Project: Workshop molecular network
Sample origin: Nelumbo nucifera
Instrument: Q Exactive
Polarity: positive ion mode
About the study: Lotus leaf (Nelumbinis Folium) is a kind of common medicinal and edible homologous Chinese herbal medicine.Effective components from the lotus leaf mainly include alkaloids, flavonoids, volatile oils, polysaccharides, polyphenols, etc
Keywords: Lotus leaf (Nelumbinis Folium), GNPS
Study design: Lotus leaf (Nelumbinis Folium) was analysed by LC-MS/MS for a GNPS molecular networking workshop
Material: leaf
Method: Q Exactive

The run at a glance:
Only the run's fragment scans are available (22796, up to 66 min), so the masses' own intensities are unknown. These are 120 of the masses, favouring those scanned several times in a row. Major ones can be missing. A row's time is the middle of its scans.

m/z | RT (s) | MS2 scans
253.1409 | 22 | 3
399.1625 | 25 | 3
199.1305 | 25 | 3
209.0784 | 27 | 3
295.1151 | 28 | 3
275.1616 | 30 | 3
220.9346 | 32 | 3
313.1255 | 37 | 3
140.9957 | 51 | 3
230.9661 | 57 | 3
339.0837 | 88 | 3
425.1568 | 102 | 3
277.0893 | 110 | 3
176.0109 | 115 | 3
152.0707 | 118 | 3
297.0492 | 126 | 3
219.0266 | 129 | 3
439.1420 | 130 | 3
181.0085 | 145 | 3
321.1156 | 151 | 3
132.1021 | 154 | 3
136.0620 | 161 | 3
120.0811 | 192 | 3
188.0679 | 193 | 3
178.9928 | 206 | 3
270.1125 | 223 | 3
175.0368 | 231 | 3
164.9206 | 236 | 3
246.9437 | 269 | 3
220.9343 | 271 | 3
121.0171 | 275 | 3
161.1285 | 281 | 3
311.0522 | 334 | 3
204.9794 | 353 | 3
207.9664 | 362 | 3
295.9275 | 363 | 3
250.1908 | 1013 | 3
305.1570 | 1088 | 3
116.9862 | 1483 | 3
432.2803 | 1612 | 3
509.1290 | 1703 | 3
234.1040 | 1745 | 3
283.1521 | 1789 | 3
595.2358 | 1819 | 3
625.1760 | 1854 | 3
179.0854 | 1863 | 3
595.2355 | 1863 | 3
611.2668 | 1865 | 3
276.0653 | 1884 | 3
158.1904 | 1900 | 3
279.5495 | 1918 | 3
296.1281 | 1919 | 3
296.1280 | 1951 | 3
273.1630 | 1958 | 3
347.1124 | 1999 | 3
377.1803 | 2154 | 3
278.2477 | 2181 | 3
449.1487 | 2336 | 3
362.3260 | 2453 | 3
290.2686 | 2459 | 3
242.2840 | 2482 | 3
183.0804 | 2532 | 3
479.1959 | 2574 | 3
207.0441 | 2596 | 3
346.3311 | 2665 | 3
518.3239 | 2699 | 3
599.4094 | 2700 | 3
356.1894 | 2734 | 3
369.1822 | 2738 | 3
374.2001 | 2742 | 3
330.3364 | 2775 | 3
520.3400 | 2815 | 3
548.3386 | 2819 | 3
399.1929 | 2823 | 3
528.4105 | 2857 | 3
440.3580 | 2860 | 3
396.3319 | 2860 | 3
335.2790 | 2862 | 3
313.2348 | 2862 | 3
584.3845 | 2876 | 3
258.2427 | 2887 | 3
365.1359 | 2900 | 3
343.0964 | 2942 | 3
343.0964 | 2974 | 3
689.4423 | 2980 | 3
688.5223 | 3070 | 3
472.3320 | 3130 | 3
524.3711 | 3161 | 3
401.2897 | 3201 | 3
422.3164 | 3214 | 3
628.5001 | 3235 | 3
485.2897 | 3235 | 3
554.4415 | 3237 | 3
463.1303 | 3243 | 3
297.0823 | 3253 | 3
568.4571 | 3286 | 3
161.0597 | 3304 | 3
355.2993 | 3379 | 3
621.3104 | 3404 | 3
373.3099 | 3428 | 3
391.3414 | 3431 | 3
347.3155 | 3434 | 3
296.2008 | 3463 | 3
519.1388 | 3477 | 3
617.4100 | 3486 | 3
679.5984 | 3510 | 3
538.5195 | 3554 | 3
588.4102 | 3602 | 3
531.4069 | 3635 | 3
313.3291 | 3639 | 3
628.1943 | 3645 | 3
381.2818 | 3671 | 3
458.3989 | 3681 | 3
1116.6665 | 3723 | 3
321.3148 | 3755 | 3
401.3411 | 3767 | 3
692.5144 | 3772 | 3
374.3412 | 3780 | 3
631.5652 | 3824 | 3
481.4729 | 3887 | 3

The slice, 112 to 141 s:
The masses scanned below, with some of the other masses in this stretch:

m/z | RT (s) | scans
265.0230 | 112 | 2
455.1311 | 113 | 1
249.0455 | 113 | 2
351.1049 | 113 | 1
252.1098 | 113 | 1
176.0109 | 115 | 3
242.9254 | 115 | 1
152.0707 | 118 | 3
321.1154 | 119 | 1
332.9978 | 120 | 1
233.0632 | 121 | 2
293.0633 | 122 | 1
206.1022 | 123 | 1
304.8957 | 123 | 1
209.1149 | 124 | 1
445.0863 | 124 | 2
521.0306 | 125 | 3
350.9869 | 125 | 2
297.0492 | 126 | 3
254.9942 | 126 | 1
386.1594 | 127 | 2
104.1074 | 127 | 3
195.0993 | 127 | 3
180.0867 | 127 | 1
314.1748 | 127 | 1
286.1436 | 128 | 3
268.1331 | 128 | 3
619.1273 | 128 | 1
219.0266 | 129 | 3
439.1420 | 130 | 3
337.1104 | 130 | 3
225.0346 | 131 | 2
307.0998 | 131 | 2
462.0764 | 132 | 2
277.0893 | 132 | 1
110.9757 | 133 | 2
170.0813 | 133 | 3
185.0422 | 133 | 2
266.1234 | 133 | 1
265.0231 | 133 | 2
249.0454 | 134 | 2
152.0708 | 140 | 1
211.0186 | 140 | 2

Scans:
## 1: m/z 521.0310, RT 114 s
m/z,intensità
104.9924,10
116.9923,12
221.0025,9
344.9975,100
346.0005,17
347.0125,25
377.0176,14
Formula: undetermined. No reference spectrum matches.

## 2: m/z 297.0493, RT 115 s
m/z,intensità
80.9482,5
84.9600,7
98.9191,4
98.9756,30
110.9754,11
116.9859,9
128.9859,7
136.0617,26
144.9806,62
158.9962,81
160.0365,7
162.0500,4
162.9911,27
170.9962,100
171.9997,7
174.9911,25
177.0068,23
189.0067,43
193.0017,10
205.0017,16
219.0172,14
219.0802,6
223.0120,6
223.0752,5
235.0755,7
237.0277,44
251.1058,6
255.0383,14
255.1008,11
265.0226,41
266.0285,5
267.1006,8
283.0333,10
Losses from the precursor: CH4O to 265.0226, C2H2O to 255.0383, C2H4O2 to 237.0277. Fragments with one fitting formula: 136.0617 C5H6N5+. Often a marker: 136.0617 (protonated adenine); isomers are possible. Formula: undetermined. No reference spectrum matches.

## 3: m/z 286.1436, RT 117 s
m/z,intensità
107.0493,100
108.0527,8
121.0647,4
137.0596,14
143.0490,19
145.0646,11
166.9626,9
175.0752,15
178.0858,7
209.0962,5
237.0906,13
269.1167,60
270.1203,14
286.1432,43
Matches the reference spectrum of Coclaurine. Formula C17H19NO3, ion [M+H]+, structure COc1cc2c(cc1O)C(Cc1ccc(O)cc1)NCC2. (Organoheterocyclic compounds > Isoquinolines and derivatives).
Peaks:
  286.1432: C17H20NO3+ (precursor)
  269.1167: C17H17O3+ loss of NH3
  237.0906: C16H13O2+
  209.0962: C15H13O+ loss of C2H7NO2
  178.0858: C10H12NO2+ (piece *C1NCCc2cc(OC)c(O)cc21)
  175.0752: C11H11O2+
  145.0646: C10H9O+
  143.0490: C10H7O+
  137.0596: C8H9O2+
  121.0647: C8H9O+
  107.0493: C7H7O+ hydroxybenzyl

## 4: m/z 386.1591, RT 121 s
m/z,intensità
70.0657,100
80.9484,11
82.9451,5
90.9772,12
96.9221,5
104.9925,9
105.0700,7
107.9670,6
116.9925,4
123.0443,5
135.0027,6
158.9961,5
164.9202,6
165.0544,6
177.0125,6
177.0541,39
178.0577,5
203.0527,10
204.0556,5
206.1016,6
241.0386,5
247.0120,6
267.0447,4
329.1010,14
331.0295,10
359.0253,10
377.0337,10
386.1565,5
Fragments with one fitting formula: 105.0700 C8H9+, 70.0657 C4H8N+. Often a marker: 70.0657 (proline immonium); isomers are possible. Formula: undetermined. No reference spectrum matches.

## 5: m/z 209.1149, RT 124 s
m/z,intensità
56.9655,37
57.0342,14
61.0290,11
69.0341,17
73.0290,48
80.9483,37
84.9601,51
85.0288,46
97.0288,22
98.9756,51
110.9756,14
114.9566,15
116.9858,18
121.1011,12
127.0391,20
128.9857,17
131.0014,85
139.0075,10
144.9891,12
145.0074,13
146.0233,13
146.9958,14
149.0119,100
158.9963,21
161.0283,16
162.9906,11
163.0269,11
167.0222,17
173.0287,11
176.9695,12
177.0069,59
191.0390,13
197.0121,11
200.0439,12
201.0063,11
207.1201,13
Ion formula probably C10H18NaO3+. The call may need more than this one scan. Much of the strong signal is not assigned to this ion.

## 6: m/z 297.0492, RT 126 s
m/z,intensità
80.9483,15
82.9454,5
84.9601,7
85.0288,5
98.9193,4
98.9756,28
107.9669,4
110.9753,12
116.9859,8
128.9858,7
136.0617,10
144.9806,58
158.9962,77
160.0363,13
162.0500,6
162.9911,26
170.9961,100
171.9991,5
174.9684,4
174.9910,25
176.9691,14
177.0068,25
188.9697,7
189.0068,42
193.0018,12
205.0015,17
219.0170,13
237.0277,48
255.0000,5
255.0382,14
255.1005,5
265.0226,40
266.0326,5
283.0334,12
Losses from the precursor: CH4O to 265.0226, C2H2O to 255.0382, C2H4O2 to 237.0277. Fragments with one fitting formula: 136.0617 C5H6N5+. Formula: undetermined. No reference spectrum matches.

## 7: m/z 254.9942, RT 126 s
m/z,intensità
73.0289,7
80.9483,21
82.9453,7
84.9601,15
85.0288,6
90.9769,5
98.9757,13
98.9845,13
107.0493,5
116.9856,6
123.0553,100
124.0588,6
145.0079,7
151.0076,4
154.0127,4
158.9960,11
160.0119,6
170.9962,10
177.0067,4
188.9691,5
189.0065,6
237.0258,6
Fragments with one fitting formula: 73.0289 C3H5O2+. Formula: undetermined. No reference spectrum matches.

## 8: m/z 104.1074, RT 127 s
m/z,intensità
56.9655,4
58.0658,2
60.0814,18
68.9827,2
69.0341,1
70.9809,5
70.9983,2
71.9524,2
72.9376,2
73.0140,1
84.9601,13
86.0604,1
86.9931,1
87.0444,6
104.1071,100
Formula: undetermined. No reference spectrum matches.

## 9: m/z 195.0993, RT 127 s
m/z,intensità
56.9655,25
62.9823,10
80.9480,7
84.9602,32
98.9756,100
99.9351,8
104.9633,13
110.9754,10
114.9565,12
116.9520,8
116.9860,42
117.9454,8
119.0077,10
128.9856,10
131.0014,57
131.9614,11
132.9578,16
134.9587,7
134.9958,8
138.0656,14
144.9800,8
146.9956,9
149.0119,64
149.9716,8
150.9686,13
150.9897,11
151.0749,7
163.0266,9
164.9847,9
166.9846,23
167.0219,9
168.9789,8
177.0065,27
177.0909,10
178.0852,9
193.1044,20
Formula: undetermined. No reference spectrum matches.

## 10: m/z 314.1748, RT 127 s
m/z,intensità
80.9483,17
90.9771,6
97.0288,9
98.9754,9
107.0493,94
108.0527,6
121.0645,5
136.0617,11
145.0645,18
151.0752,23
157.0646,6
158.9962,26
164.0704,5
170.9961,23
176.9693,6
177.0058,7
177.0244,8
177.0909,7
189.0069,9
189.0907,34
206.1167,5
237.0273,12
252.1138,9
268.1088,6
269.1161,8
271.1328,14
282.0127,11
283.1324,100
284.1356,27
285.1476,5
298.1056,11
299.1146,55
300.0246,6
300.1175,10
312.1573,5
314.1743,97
Ion formula probably C19H24NO3+. This ion alone may not settle the call.
Peaks:
  314.1743: C19H24NO3+ (precursor)
  283.1324: C18H19O3+ loss of CH5N
  271.1328: C17H19O3+ loss of C2H5N
  189.0907: C12H13O2+
  177.0909: C11H13O2+
  164.0704: C9H10NO2+
  157.0646: C11H9O+
  151.0752: C9H11O2+
  145.0645: C10H9O+
  121.0645: C8H9O+
  107.0493: C7H7O+
  97.0288: C5H5O2+

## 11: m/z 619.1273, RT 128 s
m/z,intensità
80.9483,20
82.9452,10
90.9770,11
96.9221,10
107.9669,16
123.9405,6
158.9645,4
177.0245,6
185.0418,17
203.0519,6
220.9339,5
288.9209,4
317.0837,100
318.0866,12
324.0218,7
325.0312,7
Ion C26H28NaO16+, likely [M+Na]+ of C26H28O16; structure open. Class: Flavonoids.
Peaks:
  325.0312: C15H10NaO7+
  317.0837: C11H18NaO9+
  203.0519: C6H12NaO6+
  185.0418: C6H10NaO5+

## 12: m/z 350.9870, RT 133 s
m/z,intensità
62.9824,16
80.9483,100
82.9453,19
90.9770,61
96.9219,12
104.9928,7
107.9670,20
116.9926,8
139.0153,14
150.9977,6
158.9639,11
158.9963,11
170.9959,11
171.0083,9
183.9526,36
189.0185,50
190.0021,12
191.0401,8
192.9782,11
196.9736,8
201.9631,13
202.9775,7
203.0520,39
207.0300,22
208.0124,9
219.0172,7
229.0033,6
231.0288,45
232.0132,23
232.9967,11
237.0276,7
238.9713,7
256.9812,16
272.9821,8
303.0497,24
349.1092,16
Formula: undetermined. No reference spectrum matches.

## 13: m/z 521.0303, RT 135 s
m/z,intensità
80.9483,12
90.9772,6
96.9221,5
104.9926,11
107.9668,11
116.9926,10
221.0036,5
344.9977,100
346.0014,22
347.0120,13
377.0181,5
Losses from the precursor: C6H8O6 to 344.9977. Formula: undetermined. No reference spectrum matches.

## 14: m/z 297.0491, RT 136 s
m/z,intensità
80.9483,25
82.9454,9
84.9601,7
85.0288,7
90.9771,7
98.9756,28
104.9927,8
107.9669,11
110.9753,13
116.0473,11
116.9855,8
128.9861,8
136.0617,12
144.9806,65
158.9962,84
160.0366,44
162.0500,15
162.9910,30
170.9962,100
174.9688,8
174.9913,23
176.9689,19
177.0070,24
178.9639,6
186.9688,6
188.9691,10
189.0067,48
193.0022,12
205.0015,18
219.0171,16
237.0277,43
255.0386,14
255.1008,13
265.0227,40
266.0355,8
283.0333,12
Losses from the precursor: CH4O to 265.0227, C2H2O to 255.0386, C2H4O2 to 237.0277. Fragments with one fitting formula: 136.0617 C5H6N5+, 85.0288 C4H5O2+. Formula: undetermined. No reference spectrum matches.

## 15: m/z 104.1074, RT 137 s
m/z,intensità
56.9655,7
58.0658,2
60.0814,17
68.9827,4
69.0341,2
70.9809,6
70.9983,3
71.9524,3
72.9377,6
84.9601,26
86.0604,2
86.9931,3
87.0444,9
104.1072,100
Formula: undetermined. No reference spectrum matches.

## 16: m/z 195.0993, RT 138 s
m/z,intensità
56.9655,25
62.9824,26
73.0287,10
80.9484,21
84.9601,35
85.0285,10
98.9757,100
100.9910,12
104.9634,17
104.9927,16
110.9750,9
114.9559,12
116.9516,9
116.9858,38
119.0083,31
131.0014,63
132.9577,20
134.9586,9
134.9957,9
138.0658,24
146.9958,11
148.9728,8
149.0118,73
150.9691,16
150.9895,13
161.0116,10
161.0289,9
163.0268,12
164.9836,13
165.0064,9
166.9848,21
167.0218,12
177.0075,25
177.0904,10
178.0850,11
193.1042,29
Fragments with one fitting formula: 85.0285 C4H5O2+, 73.0287 C3H5O2+. Formula: undetermined. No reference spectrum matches.

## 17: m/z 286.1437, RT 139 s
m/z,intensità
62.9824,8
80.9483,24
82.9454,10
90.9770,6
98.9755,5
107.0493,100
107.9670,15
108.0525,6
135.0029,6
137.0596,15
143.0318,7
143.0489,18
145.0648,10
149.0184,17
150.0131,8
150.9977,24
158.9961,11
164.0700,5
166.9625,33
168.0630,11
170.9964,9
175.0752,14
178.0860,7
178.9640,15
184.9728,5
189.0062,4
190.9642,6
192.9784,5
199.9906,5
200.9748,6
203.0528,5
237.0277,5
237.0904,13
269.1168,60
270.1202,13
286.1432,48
The ion is C17H20NO3+.
Peaks:
  286.1432: C17H20NO3+ (precursor)
  269.1168: C17H17O3+ loss of NH3
  237.0904: C16H13O2+
  178.0860: C10H12NO2+
  175.0752: C11H11O2+
  164.0700: C9H10NO2+
  145.0648: C10H9O+
  143.0489: C10H7O+
  137.0596: C8H9O2+
  107.0493: C7H7O+

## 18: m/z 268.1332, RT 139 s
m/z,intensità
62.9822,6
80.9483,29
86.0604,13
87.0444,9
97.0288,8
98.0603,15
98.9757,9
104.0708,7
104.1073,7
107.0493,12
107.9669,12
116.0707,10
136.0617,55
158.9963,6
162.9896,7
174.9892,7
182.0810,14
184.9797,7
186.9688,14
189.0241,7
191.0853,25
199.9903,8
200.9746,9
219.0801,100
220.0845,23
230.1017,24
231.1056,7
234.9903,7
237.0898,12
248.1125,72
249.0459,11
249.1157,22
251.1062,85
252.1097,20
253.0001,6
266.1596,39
[M+H]+ of C17H17NO2; a weak lead is 1-methoxy-5,6,6a,7-tetrahydro-4H-dibenzo[de,g]quinolin-2-ol, COc1c(O)cc2c3c1-c1ccccc1CC3NCC2 or something close to it.

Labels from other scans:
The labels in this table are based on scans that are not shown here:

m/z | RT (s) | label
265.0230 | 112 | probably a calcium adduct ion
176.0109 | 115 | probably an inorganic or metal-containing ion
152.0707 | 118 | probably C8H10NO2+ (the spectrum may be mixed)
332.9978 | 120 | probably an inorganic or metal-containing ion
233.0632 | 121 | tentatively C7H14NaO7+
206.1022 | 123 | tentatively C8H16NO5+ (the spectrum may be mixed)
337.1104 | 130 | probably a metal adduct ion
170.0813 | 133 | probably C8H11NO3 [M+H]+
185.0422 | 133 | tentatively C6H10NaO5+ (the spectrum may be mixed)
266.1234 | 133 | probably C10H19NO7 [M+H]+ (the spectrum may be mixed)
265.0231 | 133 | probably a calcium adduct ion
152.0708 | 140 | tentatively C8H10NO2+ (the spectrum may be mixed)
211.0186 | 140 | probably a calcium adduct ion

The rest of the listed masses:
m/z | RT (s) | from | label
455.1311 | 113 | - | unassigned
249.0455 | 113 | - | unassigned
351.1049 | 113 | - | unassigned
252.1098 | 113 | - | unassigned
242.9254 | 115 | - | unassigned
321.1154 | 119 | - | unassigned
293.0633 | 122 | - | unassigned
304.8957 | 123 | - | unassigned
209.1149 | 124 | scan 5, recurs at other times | tentatively C10H18NaO3+ (the spectrum may be mixed) (perhaps background, or a peak's tail)
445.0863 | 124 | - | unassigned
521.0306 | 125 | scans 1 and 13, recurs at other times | unassigned (perhaps background, or a peak's tail)
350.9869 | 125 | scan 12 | unassigned
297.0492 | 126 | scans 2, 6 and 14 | unassigned
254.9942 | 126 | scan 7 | unassigned
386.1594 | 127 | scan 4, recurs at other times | unassigned (perhaps background, or a peak's tail)
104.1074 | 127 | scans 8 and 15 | unassigned
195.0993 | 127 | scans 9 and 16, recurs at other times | unassigned (perhaps background, or a peak's tail)
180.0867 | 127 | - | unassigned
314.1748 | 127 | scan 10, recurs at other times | tentatively C19H24NO3+ (perhaps background, or a peak's tail)
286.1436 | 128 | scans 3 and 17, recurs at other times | putatively Coclaurine, C17H19NO3 [M+H]+ (perhaps background, or a peak's tail)
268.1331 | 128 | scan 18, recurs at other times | tentatively 1-methoxy-5,6,6a,7-tetrahydro-4H-dibenzo[de,g]quinolin-2-ol or an isomer, C17H17NO2 [M+H]+ (perhaps background, or a peak's tail)
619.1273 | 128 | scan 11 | probably C26H28O16 [M+Na]+
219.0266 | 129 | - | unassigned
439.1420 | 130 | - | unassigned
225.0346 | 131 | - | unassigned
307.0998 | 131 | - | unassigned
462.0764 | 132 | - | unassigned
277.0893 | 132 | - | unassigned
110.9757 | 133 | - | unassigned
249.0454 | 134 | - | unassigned